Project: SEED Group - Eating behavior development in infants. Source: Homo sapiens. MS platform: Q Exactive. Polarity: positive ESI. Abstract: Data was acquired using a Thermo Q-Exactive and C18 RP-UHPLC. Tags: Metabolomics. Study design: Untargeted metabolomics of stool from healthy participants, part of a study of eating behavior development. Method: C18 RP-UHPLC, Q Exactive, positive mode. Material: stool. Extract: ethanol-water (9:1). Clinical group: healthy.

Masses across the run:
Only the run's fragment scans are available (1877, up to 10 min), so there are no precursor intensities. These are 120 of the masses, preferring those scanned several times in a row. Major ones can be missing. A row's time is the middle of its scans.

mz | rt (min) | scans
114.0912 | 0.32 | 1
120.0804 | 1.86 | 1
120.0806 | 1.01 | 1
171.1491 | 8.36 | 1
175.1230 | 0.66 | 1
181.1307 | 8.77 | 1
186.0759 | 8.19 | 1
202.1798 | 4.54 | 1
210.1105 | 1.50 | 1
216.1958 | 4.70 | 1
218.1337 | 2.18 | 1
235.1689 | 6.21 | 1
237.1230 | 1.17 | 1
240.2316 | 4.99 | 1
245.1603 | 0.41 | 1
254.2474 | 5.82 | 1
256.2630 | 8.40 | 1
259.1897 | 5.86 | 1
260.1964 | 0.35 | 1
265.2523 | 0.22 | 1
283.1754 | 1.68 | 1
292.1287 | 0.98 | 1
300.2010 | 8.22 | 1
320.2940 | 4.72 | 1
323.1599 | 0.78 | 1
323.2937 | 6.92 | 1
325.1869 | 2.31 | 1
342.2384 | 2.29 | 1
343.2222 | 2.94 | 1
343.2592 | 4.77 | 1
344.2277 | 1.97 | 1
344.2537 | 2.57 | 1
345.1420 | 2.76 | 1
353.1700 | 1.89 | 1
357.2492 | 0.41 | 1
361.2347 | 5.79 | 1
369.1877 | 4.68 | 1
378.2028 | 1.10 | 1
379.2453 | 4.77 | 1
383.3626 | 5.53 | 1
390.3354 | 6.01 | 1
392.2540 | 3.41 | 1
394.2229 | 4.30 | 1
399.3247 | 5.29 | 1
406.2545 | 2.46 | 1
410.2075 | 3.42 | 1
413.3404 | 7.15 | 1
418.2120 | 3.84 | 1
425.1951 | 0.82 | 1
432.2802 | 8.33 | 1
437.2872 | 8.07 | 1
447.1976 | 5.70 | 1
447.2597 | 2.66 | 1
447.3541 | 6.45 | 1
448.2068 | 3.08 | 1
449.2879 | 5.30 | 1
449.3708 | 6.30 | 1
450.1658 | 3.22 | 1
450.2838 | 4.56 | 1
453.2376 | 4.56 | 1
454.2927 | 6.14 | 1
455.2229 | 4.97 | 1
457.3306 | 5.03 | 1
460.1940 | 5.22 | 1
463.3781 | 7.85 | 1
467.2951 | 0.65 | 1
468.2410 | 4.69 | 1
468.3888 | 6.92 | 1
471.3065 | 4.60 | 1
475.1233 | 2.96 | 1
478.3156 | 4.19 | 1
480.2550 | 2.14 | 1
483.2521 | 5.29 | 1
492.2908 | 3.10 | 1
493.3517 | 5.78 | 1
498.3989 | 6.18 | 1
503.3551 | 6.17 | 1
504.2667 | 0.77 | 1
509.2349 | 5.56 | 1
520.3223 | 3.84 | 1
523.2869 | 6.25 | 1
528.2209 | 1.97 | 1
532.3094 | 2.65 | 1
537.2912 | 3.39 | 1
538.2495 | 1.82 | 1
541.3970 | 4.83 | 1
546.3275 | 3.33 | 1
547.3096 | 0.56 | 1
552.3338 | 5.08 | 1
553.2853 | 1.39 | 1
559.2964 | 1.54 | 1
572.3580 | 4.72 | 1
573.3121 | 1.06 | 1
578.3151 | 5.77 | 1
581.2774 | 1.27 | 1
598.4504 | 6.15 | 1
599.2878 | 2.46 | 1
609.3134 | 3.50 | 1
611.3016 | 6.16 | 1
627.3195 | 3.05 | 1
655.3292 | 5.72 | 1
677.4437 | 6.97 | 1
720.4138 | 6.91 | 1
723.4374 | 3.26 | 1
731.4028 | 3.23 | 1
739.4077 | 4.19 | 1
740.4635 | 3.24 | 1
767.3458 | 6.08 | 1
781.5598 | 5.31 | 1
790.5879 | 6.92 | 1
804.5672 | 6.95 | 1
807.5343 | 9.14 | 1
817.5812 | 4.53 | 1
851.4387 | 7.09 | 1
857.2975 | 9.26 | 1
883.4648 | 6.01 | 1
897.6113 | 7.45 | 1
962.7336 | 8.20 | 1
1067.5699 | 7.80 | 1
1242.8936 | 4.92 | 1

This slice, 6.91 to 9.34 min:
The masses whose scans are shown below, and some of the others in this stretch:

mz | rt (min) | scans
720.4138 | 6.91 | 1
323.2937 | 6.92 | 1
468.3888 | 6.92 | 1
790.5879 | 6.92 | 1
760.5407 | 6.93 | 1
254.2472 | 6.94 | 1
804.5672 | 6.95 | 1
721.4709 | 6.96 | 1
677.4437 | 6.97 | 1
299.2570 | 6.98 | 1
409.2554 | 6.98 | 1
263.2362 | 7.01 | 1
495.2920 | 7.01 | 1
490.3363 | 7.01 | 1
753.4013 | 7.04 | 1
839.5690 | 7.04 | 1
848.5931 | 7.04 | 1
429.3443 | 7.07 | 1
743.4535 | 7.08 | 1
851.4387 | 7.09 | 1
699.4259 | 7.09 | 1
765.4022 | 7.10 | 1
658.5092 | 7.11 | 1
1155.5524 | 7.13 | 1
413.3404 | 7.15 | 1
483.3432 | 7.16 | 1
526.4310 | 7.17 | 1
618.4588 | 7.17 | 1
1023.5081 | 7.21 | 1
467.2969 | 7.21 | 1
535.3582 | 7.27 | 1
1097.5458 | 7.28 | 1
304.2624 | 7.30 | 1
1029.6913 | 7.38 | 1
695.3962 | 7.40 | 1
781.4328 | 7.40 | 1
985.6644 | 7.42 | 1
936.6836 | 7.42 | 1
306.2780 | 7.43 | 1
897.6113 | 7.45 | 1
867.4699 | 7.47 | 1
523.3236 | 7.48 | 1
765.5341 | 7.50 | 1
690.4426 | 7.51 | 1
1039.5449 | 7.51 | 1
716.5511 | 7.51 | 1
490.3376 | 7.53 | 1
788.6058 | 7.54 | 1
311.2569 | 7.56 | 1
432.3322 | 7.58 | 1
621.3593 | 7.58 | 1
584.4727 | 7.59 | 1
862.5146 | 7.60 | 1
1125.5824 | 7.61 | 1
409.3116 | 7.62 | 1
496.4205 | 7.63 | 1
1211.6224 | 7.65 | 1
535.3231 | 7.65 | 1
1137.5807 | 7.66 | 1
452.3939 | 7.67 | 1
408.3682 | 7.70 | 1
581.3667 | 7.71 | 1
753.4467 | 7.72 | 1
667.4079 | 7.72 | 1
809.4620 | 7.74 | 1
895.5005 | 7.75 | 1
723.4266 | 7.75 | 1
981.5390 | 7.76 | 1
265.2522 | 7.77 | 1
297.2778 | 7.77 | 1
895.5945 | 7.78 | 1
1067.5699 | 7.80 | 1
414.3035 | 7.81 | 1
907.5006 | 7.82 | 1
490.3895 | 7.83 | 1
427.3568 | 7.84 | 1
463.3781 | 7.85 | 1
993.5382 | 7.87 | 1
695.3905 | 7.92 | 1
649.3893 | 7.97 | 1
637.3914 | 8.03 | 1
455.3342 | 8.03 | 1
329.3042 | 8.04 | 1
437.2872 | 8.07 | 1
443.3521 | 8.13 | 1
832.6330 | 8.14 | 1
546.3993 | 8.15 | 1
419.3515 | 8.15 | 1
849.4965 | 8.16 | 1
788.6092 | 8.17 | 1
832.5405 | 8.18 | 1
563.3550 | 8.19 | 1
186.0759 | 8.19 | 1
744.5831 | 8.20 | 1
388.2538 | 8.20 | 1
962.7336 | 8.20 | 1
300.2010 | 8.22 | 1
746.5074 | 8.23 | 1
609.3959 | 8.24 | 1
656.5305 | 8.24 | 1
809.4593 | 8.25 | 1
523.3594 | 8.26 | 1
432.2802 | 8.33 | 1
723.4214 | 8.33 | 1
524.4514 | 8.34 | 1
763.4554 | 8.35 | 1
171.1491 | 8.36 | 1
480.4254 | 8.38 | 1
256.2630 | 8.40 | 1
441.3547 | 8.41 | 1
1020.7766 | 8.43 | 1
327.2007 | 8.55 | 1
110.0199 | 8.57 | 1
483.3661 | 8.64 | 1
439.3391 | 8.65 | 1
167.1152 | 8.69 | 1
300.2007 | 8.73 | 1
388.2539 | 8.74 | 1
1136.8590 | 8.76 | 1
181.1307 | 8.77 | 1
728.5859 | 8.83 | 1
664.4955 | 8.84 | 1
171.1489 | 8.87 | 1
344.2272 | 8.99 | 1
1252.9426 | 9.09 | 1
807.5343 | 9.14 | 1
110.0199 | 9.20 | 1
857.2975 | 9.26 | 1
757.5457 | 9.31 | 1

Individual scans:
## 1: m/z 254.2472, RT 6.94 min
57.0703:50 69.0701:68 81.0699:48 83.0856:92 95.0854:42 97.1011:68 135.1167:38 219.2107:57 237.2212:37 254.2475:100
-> Likely formula C16H31NO ([M+H]+, ion C16H32NO+).
Fragment ions: 57.0703 = C4H9+; 69.0701 = C5H9+; 81.0699 = C6H9+; 83.0856 = C6H11+; 95.0854 = C7H11+; 97.1011 = C7H13+; 135.1167 = C10H15+; 219.2107 = C16H27+; 237.2212 = C16H29O+; 254.2475 = C16H32NO+ precursor

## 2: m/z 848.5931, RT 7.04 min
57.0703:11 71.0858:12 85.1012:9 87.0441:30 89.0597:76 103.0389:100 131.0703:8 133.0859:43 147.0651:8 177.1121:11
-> Likely formula C41H82O16 ([M+NH4]+, ion C41H86NO16+).
Fragment ions: 57.0703 = C4H9+; 71.0858 = C5H11+; 85.1012 = C6H13+; 87.0441 = C4H7O2+; 89.0597 = C4H9O2+; 103.0389 = C4H7O3+; 131.0703 = C6H11O3+; 133.0859 = C6H13O3+; 147.0651 = C6H11O4+; 177.1121 = C8H17O4+
Chance of each structure for C41H82O16 [M+NH4]+: CCCCCCCCCCCCCOCCOCCOCCOCCOCCOCCOCCOCCOCCOCCOCCOCCOCCOCC(=O)O (in silico): 9%; CCCCCCCCCCCCCOC(=O)COCCOCCOCCOCCOCCOCCOCCOCCOCCOCCOCCOCCOCCO (in silico): 3%; something else: 88%

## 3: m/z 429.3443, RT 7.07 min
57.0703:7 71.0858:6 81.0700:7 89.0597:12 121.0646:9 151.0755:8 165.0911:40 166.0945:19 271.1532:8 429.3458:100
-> Likely formula C25H46N2O2 ([M+Na]+, ion C25H46N2NaO2+). This ion alone may not settle the call.
Fragment ions: 57.0703 = C4H9+; 71.0858 = C5H11+; 81.0700 = C6H9+; 121.0646 = C8H9O+; 151.0755 = C9H11O2+; 165.0911 = C10H13O2+; 429.3458 = C25H46N2NaO2+ precursor

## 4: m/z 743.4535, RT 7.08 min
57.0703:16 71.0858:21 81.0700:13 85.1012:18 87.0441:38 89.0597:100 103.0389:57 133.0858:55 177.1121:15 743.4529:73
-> Low-mass fragments fit 133.0858 C6H13O3+, 103.0389 C4H7O3+, 89.0597 C4H9O2+, 87.0441 C4H7O2+, 85.1012 C6H13+, 81.0700 C6H9+, 71.0858 C5H11+, 57.0703 C4H9+. Possible markers: 133.0858 (polyethylene glycol unit), 89.0597 (polyethylene glycol unit). Formula candidates: C39H67O13+, score 0.18.

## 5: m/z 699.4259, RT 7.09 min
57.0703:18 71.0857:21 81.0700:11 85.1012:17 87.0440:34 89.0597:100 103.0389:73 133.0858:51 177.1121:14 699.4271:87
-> Low-mass fragments fit 133.0858 C6H13O3+, 103.0389 C4H7O3+, 89.0597 C4H9O2+, 87.0440 C4H7O2+, 85.1012 C6H13+, 81.0700 C6H9+, 71.0857 C5H11+, 57.0703 C4H9+. Possible markers: 133.0858 (polyethylene glycol unit), 89.0597 (polyethylene glycol unit). Formula candidates: C32H63N2O14+, score 0.12.

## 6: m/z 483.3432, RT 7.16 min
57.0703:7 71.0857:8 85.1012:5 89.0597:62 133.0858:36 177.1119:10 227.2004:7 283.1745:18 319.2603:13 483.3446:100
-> Low-mass fragments fit 133.0858 C6H13O3+, 89.0597 C4H9O2+, 85.1012 C6H13+, 71.0857 C5H11+, 57.0703 C4H9+. Possible markers: 133.0858 (polyethylene glycol unit), 89.0597 (polyethylene glycol unit). Formula candidates: C24H52O7P+, score 0.25.

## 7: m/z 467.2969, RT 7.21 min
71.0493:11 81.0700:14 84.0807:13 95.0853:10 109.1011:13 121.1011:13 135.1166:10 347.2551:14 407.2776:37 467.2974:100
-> Neutral losses: C2H4O2 to 407.2776. Low-mass fragments fit 135.1166 C10H15+, 121.1011 C9H13+, 109.1011 C8H13+, 95.0853 C7H11+, 84.0807 C5H10N+, 81.0700 C6H9+, 71.0493 C4H7O+. Possible markers: 84.0807 (lysine or pipecolate immonium).

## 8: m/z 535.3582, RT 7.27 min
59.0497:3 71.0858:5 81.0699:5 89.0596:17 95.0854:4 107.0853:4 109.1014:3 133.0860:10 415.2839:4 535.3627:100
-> Likely formula C29H52O7 ([M+Na]+, ion C29H52NaO7+). This ion alone may not settle the call.
Fragment ions: 59.0497 = C3H7O+; 71.0858 = C5H11+; 81.0699 = C6H9+; 95.0854 = C7H11+; 107.0853 = C8H11+; 109.1014 = C8H13+; 415.2839 = C26H39O4+; 535.3627 = C29H52NaO7+ precursor

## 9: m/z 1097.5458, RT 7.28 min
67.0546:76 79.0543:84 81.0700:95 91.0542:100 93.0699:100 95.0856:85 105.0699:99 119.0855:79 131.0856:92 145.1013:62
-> Low-mass fragments fit 145.1013 C11H13+, 131.0856 C10H11+, 119.0855 C9H11+, 105.0699 C8H9+, 95.0856 C7H11+, 93.0699 C7H9+, 91.0542 C7H7+, 81.0700 C6H9+, 79.0543 C6H7+, 67.0546 C5H7+. Possible markers: 91.0542 (benzyl or tropylium).

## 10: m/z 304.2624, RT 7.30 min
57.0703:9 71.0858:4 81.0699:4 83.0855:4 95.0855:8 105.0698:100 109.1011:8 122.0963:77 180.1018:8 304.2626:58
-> Likely Phenylethylamide 303.3, CCCCCCCCCCCC(=O)NCCc1ccccc1 or a close isomer (C20H33NO, [M+H]+). Likely class: Fatty Acyls.
Fragment ions: 57.0703 = C4H9+; 71.0858 = C5H11+; 81.0699 = C6H9+; 95.0855 = C7H11+; 105.0698 = C8H9+; 109.1011 = C8H13+; 122.0963 = C8H12N+; 304.2626 = C20H34NO+ precursor

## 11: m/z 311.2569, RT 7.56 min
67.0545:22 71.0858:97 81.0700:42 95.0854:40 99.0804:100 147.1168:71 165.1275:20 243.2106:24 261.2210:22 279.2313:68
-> A weak lead: FA 18:2;O methyl ester, C19H34O3, [M+H]+.
Fragment ions: 67.0545 = C5H7+; 71.0858 = C5H11+; 81.0700 = C6H9+; 95.0854 = C7H11+; 99.0804 = C6H11O+; 147.1168 = C11H15+; 165.1275 = C11H17O+; 243.2106 = C18H27+; 261.2210 = C18H29O+; 279.2313 = C18H31O2+

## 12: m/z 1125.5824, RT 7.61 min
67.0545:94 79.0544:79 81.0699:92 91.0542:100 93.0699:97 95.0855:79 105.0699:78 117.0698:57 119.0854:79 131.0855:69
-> Low-mass fragments fit 131.0855 C10H11+, 119.0854 C9H11+, 117.0698 C9H9+, 105.0699 C8H9+, 95.0855 C7H11+, 93.0699 C7H9+, 91.0542 C7H7+, 81.0699 C6H9+, 79.0544 C6H7+, 67.0545 C5H7+. Possible markers: 91.0542 (benzyl or tropylium).

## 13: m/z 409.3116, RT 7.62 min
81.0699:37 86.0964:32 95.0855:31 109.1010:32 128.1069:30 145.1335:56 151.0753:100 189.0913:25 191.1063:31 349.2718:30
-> Low-mass fragments fit 145.1335 C7H17N2O+, 128.1069 C7H14NO+, 109.1010 C8H13+, 95.0855 C7H11+, 86.0964 C5H12N+, 81.0699 C6H9+. Possible markers: 86.0964 (leucine or isoleucine immonium).

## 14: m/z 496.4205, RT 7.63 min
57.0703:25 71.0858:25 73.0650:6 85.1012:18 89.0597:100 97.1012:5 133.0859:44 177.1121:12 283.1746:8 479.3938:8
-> [M+NH4]+ of C26H54O7; a weak lead is 3,6,9,12,15,18-Hexaoxadotriacontan-1-ol, CCCCCCCCCCCCCCOCCOCCOCCOCCOCCOCCO or something close to it.
Fragment ions: 57.0703 = C4H9+; 71.0858 = C5H11+; 73.0650 = C4H9O+; 85.1012 = C6H13+; 97.1012 = C7H13+; 283.1746 = C12H27O7+; 479.3938 = C26H55O7+

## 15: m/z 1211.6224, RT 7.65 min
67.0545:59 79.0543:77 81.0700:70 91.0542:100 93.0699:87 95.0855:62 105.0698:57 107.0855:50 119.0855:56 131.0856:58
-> Low-mass fragments fit 131.0856 C10H11+, 119.0855 C9H11+, 107.0855 C8H11+, 105.0698 C8H9+, 95.0855 C7H11+, 93.0699 C7H9+, 91.0542 C7H7+, 81.0700 C6H9+, 79.0543 C6H7+, 67.0545 C5H7+. Possible markers: 91.0542 (benzyl or tropylium).

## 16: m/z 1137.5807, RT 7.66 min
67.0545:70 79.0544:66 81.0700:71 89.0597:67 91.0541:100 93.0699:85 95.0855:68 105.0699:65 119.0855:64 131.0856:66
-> Low-mass fragments fit 131.0856 C10H11+, 119.0855 C9H11+, 105.0699 C8H9+, 95.0855 C7H11+, 93.0699 C7H9+, 91.0541 C7H7+, 89.0597 C4H9O2+, 81.0700 C6H9+, 79.0544 C6H7+, 67.0545 C5H7+. Possible markers: 91.0541 (benzyl or tropylium), 89.0597 (polyethylene glycol unit).

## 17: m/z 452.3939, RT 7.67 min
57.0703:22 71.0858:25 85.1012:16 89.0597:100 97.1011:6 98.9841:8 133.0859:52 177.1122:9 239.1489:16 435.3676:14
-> [M+NH4]+ of C24H50O6; a weak lead is CCCCCCCCCCCCCCOCCOCCOCCOCCOCCO or something close to it.
Fragment ions: 57.0703 = C4H9+; 71.0858 = C5H11+; 85.1012 = C6H13+; 97.1011 = C7H13+; 239.1489 = C10H23O6+; 435.3676 = C24H51O6+

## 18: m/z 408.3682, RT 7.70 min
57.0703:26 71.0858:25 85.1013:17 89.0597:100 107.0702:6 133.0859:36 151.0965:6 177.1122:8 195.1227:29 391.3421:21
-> [M+NH4]+ of C22H46O5; a weak lead is 2-[2-[2-(2-tetradecoxyethoxy)ethoxy]ethoxy]ethanol, CCCCCCCCCCCCCCOCCOCCOCCOCCO or something close to it. Likely class: Organooxygen compounds.
Fragment ions: 57.0703 = C4H9+; 71.0858 = C5H11+; 85.1013 = C6H13+; 107.0702 = C4H11O3+; 151.0965 = C6H15O4+; 195.1227 = C8H19O5+; 391.3421 = C22H47O5+

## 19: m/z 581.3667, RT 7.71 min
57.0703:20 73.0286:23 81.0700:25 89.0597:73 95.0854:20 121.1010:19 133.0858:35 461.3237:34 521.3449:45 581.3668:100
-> Neutral losses: C2H4O2 to 521.3449. Formula candidates: C32H53O9+, score 0.79. Under C32H53O9+: assigned product ions: 521.3449 C30H49O7+, 461.3237 C28H45O5+, 121.1010 C9H13+, 95.0854 C7H11+, 81.0700 C6H9+, 73.0286 C3H5O2+, 57.0703 C4H9+.

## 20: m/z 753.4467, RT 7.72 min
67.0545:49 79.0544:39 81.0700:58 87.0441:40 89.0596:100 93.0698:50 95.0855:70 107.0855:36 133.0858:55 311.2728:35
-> Low-mass fragments fit 133.0858 C6H13O3+, 107.0855 C8H11+, 95.0855 C7H11+, 93.0698 C7H9+, 89.0596 C4H9O2+, 87.0441 C4H7O2+, 81.0700 C6H9+, 79.0544 C6H7+, 67.0545 C5H7+. Possible markers: 133.0858 (polyethylene glycol unit), 89.0596 (polyethylene glycol unit). Formula candidates: C33H69O18+, score 0.30.

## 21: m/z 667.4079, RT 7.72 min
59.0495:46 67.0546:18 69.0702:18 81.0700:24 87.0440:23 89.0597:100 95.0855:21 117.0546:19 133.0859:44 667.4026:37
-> Low-mass fragments fit 133.0859 C6H13O3+, 117.0546 C5H9O3+, 95.0855 C7H11+, 89.0597 C4H9O2+, 87.0440 C4H7O2+, 81.0700 C6H9+, 69.0702 C5H9+, 67.0546 C5H7+, 59.0495 C3H7O+. Possible markers: 133.0859 (polyethylene glycol unit), 89.0597 (polyethylene glycol unit).

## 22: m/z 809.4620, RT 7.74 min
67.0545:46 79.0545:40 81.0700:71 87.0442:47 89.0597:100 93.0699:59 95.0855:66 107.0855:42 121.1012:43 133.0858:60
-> Low-mass fragments fit 133.0858 C6H13O3+, 121.1012 C9H13+, 107.0855 C8H11+, 95.0855 C7H11+, 93.0699 C7H9+, 89.0597 C4H9O2+, 87.0442 C4H7O2+, 81.0700 C6H9+, 79.0545 C6H7+, 67.0545 C5H7+. Possible markers: 133.0858 (polyethylene glycol unit), 89.0597 (polyethylene glycol unit).

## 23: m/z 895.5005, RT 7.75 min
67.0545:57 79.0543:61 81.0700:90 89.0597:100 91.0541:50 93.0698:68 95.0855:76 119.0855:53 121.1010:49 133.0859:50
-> Low-mass fragments fit 133.0859 C6H13O3+, 121.1010 C9H13+, 119.0855 C9H11+, 95.0855 C7H11+, 93.0698 C7H9+, 91.0541 C7H7+, 89.0597 C4H9O2+, 81.0700 C6H9+, 79.0543 C6H7+, 67.0545 C5H7+. Possible markers: 133.0859 (polyethylene glycol unit), 91.0541 (benzyl or tropylium), 89.0597 (polyethylene glycol unit).

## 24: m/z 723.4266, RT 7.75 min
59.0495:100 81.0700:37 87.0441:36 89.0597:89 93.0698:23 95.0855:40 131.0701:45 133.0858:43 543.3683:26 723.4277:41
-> Tentative composition C39H63O12+. A better scan would help confirm this.
Fragment ions: 59.0495 = C3H7O+; 81.0700 = C6H9+; 87.0441 = C4H7O2+; 89.0597 = C4H9O2+; 93.0698 = C7H9+; 95.0855 = C7H11+; 131.0701 = C6H11O3+; 133.0858 = C6H13O3+; 543.3683 = C33H51O6+; 723.4277 = C39H63O12+ precursor

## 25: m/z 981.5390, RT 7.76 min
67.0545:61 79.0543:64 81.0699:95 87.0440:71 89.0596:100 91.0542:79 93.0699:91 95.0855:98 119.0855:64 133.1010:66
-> Low-mass fragments fit 133.1010 C10H13+, 119.0855 C9H11+, 95.0855 C7H11+, 93.0699 C7H9+, 91.0542 C7H7+, 89.0596 C4H9O2+, 87.0440 C4H7O2+, 81.0699 C6H9+, 79.0543 C6H7+, 67.0545 C5H7+. Possible markers: 91.0542 (benzyl or tropylium), 89.0596 (polyethylene glycol unit).

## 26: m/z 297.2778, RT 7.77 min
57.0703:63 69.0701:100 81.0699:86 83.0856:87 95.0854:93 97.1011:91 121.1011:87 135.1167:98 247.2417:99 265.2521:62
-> A weak lead: FA 18:1 methyl ester, C19H36O2, [M+H]+.
Fragment ions: 57.0703 = C4H9+; 69.0701 = C5H9+; 81.0699 = C6H9+; 83.0856 = C6H11+; 95.0854 = C7H11+; 97.1011 = C7H13+; 121.1011 = C9H13+; 135.1167 = C10H15+; 247.2417 = C18H31+; 265.2521 = C18H33O+

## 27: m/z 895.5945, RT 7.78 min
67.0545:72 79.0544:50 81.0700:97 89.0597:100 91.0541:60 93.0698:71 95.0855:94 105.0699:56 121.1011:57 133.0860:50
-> [M+Na]+ of C44H88O16; a weak lead is CCCCCCCCCCCCCCCC(=O)OCCOCCOCCOCCOCCOCCOCCOCCOCCOCCOCCOCCOCCOCCO or something close to it. This ion alone may not settle the call.
Fragment ions: 67.0545 = C5H7+; 79.0544 = C6H7+; 81.0700 = C6H9+; 89.0597 = C4H9O2+; 91.0541 = C7H7+; 93.0698 = C7H9+; 95.0855 = C7H11+; 105.0699 = C8H9+; 121.1011 = C9H13+; 133.0860 = C6H13O3+

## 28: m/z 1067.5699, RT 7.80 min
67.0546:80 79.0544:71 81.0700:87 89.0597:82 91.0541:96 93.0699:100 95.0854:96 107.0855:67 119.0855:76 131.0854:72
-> Low-mass fragments fit 131.0854 C10H11+, 119.0855 C9H11+, 107.0855 C8H11+, 95.0854 C7H11+, 93.0699 C7H9+, 91.0541 C7H7+, 89.0597 C4H9O2+, 81.0700 C6H9+, 79.0544 C6H7+, 67.0546 C5H7+. Possible markers: 91.0541 (benzyl or tropylium), 89.0597 (polyethylene glycol unit).

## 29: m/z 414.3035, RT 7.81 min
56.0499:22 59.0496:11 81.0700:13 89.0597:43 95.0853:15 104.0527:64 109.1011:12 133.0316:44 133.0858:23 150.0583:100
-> Likely formula C23H43NO3S ([M+H]+, ion C23H44NO3S+). Likely class: Carboxylic acids and derivatives.
Fragment ions: 56.0499 = C3H6N+; 59.0496 = C3H7O+; 81.0700 = C6H9+; 95.0853 = C7H11+; 104.0527 = C4H10NS+; 109.1011 = C8H13+; 133.0316 = C5H9O2S+; 150.0583 = C5H12NO2S+

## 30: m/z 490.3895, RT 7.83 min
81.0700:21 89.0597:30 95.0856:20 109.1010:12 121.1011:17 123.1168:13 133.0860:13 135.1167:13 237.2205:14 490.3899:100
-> Tentative composition C30H52NO4+.
Fragment ions: 81.0700 = C6H9+; 95.0856 = C7H11+; 109.1010 = C8H13+; 121.1011 = C9H13+; 123.1168 = C9H15+; 135.1167 = C10H15+; 237.2205 = C16H29O+; 490.3899 = C30H52NO4+ precursor

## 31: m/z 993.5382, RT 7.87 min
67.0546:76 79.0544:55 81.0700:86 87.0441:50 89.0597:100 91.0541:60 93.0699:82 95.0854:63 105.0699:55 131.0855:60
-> Formula C52H80O18 ([M+H]+), rings plus double bonds: 13. No structure assigned.
Fragment ions: 67.0546 = C5H7+; 79.0544 = C6H7+; 81.0700 = C6H9+; 87.0441 = C4H7O2+; 89.0597 = C4H9O2+; 91.0541 = C7H7+; 93.0699 = C7H9+; 95.0854 = C7H11+; 105.0699 = C8H9+; 131.0855 = C10H11+

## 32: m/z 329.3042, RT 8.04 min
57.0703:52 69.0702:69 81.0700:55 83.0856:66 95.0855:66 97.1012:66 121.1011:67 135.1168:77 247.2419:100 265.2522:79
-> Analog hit: MG 18:1 | [M+H]+ | delta -27.9949 | -CO. Ion C20H41O3+, neutral C20H40O3.
Fragment ions: 57.0703 = C4H9+; 69.0702 = C5H9+; 81.0700 = C6H9+; 83.0856 = C6H11+; 95.0855 = C7H11+; 97.1012 = C7H13+; 121.1011 = C9H13+; 135.1168 = C10H15+; 247.2419 = C18H31+; 265.2522 = C18H33O+

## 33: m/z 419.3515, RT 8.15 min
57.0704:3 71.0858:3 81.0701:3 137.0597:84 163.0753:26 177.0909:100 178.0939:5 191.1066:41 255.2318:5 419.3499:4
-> Composition C27H47O3+; not identified further. Likely class: Prenol lipids.
Fragment ions: 137.0597 = C8H9O2+; 163.0753 = C10H11O2+; 177.0909 = C11H13O2+; 191.1066 = C12H15O2+; 255.2318 = C16H31O2+; 419.3499 = C27H47O3+ precursor

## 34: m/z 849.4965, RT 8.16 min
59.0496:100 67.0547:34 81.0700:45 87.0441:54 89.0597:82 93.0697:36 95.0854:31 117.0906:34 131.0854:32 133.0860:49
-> Low-mass fragments fit 133.0860 C6H13O3+, 131.0854 C10H11+, 95.0854 C7H11+, 93.0697 C7H9+, 89.0597 C4H9O2+, 87.0441 C4H7O2+, 81.0700 C6H9+, 67.0547 C5H7+, 59.0496 C3H7O+. Possible markers: 133.0860 (polyethylene glycol unit), 89.0597 (polyethylene glycol unit).

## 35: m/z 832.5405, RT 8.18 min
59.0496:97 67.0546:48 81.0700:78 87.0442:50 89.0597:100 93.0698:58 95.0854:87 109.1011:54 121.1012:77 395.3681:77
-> Low-mass fragments fit 121.1012 C9H13+, 109.1011 C8H13+, 95.0854 C7H11+, 93.0698 C7H9+, 89.0597 C4H9O2+, 87.0442 C4H7O2+, 81.0700 C6H9+, 67.0546 C5H7+, 59.0496 C3H7O+. Possible markers: 89.0597 (polyethylene glycol unit). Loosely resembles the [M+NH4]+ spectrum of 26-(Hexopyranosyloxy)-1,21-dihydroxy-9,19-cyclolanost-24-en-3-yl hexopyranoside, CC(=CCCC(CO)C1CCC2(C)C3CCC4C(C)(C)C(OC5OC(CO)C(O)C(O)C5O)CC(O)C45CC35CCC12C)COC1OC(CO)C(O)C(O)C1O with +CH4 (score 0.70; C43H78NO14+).

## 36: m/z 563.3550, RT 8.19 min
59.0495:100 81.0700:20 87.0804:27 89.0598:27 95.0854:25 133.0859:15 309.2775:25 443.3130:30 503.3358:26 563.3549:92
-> Likely formula C30H52O8 ([M+Na]+, ion C30H52NaO8+).
Fragment ions: 59.0495 = C3H7O+; 81.0700 = C6H9+; 87.0804 = C5H11O+; 95.0854 = C7H11+; 563.3549 = C30H52NaO8+ precursor

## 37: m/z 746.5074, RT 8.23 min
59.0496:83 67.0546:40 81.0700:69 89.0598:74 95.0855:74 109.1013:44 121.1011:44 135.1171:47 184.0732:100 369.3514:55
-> Level 4: C43H73NO7P+.
Fragment ions: 59.0496 = C3H7O+; 67.0546 = C5H7+; 81.0700 = C6H9+; 95.0855 = C7H11+; 109.1013 = C8H13+; 121.1011 = C9H13+; 135.1171 = C10H15+; 184.0732 = C5H15NO4P+; 369.3514 = C27H45+

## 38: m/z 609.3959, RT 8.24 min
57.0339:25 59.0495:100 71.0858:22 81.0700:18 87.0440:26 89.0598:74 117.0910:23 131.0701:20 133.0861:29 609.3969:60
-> Low-mass fragments fit 133.0861 C6H13O3+, 131.0701 C6H11O3+, 117.0910 C6H13O2+, 89.0598 C4H9O2+, 87.0440 C4H7O2+, 81.0700 C6H9+, 71.0858 C5H11+, 59.0495 C3H7O+, 57.0339 C3H5O+. Possible markers: 133.0861 (polyethylene glycol unit), 89.0598 (polyethylene glycol unit). Formula candidates: C34H57O9+, score 0.10.

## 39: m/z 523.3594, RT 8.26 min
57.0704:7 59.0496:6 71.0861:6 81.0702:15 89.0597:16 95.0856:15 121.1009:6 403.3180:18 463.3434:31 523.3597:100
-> Formula candidates: C28H52NaO7+, score 0.50. The first would be C28H52O7 as [M+Na]+. Under C28H52NaO7+: assigned ions: 463.3434 C28H47O5+, 403.3180 C24H44NaO3+, 121.1009 C9H13+, 95.0856 C7H11+, 81.0702 C6H9+, 71.0861 C5H11+, 59.0496 C3H7O+, 57.0704 C4H9+.

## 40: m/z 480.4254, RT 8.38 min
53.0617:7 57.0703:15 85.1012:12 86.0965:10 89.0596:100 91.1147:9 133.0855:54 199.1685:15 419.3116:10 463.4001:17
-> [M+NH4]+ of C26H54O6; a weak lead is 2-[2-[2-[2-(2-hexadecoxyethoxy)ethoxy]ethoxy]ethoxy]ethanol, CCCCCCCCCCCCCCCCOCCOCCOCCOCCOCCO or something close to it.
Fragment ions: 57.0703 = C4H9+; 85.1012 = C6H13+; 199.1685 = C12H23O2+; 463.4001 = C26H55O6+

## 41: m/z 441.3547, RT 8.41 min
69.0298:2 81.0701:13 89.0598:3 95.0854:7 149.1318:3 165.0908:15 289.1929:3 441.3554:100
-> Composition C24H50NaO5+; not identified further. This ion alone may not settle the call.
Fragment ions: 81.0701 = C6H9+; 95.0854 = C7H11+; 149.1318 = C11H17+; 441.3554 = C24H50NaO5+ precursor

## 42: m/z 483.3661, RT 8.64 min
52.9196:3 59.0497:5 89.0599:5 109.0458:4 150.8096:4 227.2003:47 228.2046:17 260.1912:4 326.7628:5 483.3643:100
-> Likely formula C26H52O6 ([M+Na]+, ion C26H52NaO6+). This ion alone may not settle the call.
Fragment ions: 59.0497 = C3H7O+; 227.2003 = C14H27O2+; 483.3643 = C26H52NaO6+ precursor

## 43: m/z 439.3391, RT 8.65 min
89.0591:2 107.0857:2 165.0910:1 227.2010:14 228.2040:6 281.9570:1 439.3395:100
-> [M+Na]+ of C24H48O5; a weak lead is 2-[2-(2-hydroxyethoxy)ethoxy]ethyl octadecanoate, CCCCCCCCCCCCCCCCCC(=O)OCCOCCOCCO or something close to it. This ion alone may not settle the call.
Fragment ions: 107.0857 = C8H11+; 165.0910 = C10H13O2+; 227.2010 = C14H27O2+; 439.3395 = C24H48NaO5+ precursor

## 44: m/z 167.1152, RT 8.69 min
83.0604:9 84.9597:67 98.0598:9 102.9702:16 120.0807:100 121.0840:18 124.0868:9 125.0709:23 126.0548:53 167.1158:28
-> Low-mass fragments fit 124.0868 C6H10N3+.

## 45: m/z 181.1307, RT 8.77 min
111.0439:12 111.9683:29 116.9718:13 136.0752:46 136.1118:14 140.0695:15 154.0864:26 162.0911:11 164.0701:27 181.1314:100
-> No confident match or formula.

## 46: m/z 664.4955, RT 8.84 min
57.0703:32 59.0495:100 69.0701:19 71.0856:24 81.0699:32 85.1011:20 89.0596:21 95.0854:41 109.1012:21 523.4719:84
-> Low-mass fragments fit 109.1012 C8H13+, 95.0854 C7H11+, 89.0596 C4H9O2+, 85.1011 C6H13+, 81.0699 C6H9+, 71.0856 C5H11+, 69.0701 C5H9+, 59.0495 C3H7O+, 57.0703 C4H9+. Possible markers: 89.0596 (polyethylene glycol unit). Formula candidates: C35H70NO10+, score 0.24.

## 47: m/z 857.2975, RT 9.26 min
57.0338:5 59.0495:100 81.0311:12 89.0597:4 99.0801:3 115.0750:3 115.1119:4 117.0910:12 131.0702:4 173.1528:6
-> Low-mass fragments fit 117.0910 C6H13O2+, 59.0495 C3H7O+, 57.0338 C3H5O+.

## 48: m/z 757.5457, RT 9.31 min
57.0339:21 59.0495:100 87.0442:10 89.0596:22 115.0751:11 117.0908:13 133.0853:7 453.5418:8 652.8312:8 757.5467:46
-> Likely formula C40H78O11 ([M+Na]+, ion C40H78NaO11+). This ion alone may not settle the call.
Fragment ions: 57.0339 = C3H5O+; 59.0495 = C3H7O+; 87.0442 = C4H7O2+; 115.0751 = C6H11O2+; 117.0908 = C6H13O2+; 757.5467 = C40H78NaO11+ precursor

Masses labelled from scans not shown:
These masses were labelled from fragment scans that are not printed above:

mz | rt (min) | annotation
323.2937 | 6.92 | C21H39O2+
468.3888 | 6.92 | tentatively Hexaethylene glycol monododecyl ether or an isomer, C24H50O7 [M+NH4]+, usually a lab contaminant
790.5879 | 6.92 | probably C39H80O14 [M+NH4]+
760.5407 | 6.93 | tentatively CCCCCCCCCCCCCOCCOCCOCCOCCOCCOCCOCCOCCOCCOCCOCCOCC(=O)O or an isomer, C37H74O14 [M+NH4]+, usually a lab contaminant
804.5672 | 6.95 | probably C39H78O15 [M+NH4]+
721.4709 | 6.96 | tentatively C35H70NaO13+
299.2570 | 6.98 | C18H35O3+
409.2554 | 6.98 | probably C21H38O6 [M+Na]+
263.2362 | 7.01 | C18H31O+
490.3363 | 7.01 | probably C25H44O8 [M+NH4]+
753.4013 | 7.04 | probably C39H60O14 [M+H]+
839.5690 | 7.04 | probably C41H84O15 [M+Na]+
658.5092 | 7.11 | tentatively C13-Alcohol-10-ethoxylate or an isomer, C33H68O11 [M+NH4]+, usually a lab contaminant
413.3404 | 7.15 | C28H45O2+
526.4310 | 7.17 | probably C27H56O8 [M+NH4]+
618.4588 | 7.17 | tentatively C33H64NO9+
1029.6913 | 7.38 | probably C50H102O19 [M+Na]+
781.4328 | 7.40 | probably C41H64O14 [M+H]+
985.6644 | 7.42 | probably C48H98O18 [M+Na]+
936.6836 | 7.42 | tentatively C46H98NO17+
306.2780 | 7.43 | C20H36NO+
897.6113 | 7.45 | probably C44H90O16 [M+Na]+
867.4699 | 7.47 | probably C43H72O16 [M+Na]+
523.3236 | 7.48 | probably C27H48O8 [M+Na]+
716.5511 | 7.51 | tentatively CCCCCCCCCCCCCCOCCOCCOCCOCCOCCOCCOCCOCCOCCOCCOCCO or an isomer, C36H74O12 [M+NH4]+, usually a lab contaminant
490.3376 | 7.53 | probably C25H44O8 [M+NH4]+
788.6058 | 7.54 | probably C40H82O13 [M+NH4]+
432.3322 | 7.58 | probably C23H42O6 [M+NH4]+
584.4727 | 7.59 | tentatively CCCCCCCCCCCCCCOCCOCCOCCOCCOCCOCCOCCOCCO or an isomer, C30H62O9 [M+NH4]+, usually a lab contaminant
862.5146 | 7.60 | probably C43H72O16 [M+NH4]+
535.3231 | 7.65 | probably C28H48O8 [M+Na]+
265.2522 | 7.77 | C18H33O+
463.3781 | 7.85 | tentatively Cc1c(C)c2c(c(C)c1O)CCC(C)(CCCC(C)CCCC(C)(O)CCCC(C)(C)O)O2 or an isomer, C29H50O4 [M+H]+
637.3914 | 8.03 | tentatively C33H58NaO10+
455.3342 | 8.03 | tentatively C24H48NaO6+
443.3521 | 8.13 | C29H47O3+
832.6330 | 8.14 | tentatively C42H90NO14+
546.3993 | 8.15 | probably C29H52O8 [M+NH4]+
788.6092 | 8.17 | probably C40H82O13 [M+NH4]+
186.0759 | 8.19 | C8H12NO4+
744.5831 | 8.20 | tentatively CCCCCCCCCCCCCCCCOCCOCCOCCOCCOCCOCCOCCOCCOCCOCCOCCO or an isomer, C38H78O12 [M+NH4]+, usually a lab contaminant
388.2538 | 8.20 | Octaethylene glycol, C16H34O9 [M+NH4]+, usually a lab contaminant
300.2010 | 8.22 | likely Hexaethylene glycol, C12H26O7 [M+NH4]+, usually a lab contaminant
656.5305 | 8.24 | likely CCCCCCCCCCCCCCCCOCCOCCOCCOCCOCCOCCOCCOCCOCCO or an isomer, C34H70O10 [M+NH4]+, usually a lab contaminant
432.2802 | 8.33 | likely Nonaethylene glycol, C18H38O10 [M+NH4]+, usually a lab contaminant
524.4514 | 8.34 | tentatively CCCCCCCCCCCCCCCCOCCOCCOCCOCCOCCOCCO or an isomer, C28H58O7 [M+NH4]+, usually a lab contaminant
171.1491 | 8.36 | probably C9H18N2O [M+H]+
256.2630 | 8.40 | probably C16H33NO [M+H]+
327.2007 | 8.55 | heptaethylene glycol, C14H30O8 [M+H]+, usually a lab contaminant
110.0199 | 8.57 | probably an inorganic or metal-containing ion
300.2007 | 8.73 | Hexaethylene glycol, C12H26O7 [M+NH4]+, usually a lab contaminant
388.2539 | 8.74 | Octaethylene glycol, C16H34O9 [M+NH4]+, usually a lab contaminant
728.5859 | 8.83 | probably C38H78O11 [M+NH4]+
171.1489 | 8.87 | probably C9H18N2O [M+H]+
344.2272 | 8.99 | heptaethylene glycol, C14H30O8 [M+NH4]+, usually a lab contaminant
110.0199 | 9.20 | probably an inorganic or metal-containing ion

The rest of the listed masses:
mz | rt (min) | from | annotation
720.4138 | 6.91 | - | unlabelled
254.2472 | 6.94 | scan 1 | probably C16H31NO [M+H]+
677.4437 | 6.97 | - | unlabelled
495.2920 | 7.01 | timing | probably [M+Na]+ of the molecule that gives 490.3363 (C25H44O8)
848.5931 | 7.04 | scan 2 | probably C41H82O16 [M+NH4]+
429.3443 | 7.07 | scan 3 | probably C25H46N2O2 [M+Na]+
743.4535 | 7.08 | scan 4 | unlabelled
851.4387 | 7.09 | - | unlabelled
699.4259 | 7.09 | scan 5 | unlabelled
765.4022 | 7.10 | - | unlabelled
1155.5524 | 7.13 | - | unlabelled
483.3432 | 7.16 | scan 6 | unlabelled
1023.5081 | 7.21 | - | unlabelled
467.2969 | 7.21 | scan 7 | unlabelled
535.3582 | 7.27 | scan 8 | probably C29H52O7 [M+Na]+
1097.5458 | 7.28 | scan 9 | unlabelled
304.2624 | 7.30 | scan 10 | likely Phenylethylamide 303.3 or an isomer, C20H33NO [M+H]+
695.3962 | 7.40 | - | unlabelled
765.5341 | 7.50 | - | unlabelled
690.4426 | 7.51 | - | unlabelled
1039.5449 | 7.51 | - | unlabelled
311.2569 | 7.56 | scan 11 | tentatively FA 18:2;O methyl ester, C19H34O3 [M+H]+
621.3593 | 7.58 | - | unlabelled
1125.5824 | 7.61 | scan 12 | unlabelled
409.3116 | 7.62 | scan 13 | unlabelled
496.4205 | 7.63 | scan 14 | tentatively 3,6,9,12,15,18-Hexaoxadotriacontan-1-ol or an isomer, C26H54O7 [M+NH4]+, usually a lab contaminant
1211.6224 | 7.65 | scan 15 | unlabelled
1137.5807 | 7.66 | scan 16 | unlabelled
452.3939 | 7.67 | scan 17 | tentatively CCCCCCCCCCCCCCOCCOCCOCCOCCOCCO or an isomer, C24H50O6 [M+NH4]+, usually a lab contaminant
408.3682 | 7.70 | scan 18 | tentatively 2-[2-[2-(2-tetradecoxyethoxy)ethoxy]ethoxy]ethanol or an isomer, C22H46O5 [M+NH4]+, usually a lab contaminant
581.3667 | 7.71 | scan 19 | unlabelled
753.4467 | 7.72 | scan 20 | unlabelled
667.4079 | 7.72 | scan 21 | unlabelled
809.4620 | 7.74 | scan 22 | unlabelled
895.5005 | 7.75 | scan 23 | unlabelled
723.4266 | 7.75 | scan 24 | tentatively C39H63O12+
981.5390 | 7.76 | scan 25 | unlabelled
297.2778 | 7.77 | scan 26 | tentatively FA 18:1 methyl ester, C19H36O2 [M+H]+
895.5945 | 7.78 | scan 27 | tentatively CCCCCCCCCCCCCCCC(=O)OCCOCCOCCOCCOCCOCCOCCOCCOCCOCCOCCOCCOCCOCCO or an isomer, C44H88O16 [M+Na]+, usually a lab contaminant
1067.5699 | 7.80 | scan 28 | unlabelled
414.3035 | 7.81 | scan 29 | probably C23H43NO3S [M+H]+
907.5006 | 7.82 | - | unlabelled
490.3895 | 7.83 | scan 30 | tentatively C30H52NO4+
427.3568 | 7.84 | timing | probably [M+H-2H2O]+ of the molecule that gives 463.3781 (C29H50O4)
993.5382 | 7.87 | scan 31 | probably C52H80O18 [M+H]+
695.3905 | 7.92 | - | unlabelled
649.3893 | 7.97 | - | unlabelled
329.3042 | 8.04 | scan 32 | probably C20H40O3 [M+H]+
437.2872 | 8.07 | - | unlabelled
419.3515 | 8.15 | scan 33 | C27H47O3+
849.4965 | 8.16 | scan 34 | unlabelled
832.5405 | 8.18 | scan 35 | unlabelled
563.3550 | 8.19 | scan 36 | probably C30H52O8 [M+Na]+
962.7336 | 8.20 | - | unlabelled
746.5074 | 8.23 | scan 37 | C43H73NO7P+
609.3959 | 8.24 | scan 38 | unlabelled
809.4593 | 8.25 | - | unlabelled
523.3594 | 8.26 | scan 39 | unlabelled
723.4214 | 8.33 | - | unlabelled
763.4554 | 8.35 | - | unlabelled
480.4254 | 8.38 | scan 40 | tentatively 2-[2-[2-[2-(2-hexadecoxyethoxy)ethoxy]ethoxy]ethoxy]ethanol or an isomer, C26H54O6 [M+NH4]+, usually a lab contaminant
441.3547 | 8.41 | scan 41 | probably C24H50NaO5+
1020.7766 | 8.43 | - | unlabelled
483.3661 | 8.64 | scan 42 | probably C26H52O6 [M+Na]+
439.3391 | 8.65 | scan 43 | tentatively 2-[2-(2-hydroxyethoxy)ethoxy]ethyl octadecanoate or an isomer, C24H48O5 [M+Na]+, usually a lab contaminant
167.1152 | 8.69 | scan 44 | unlabelled
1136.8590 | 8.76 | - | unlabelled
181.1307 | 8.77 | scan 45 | unlabelled
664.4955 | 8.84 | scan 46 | unlabelled
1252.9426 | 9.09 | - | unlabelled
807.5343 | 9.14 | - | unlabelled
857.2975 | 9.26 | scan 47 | unlabelled
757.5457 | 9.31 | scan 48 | probably C40H78O11 [M+Na]+

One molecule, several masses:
- At 7.01 min, 2 masses probably come from one molecule, C25H44O8: 490.3363 [M+NH4]+ and 495.2920 [M+Na]+.
- At 7.85 min, 2 masses probably come from one molecule, tentatively Cc1c(C)c2c(c(C)c1O)CCC(C)(CCCC(C)CCCC(C)(O)CCCC(C)(C)O)O2 or an isomer (C29H50O4): 463.3781 [M+H]+ and 427.3568 [M+H-2H2O]+.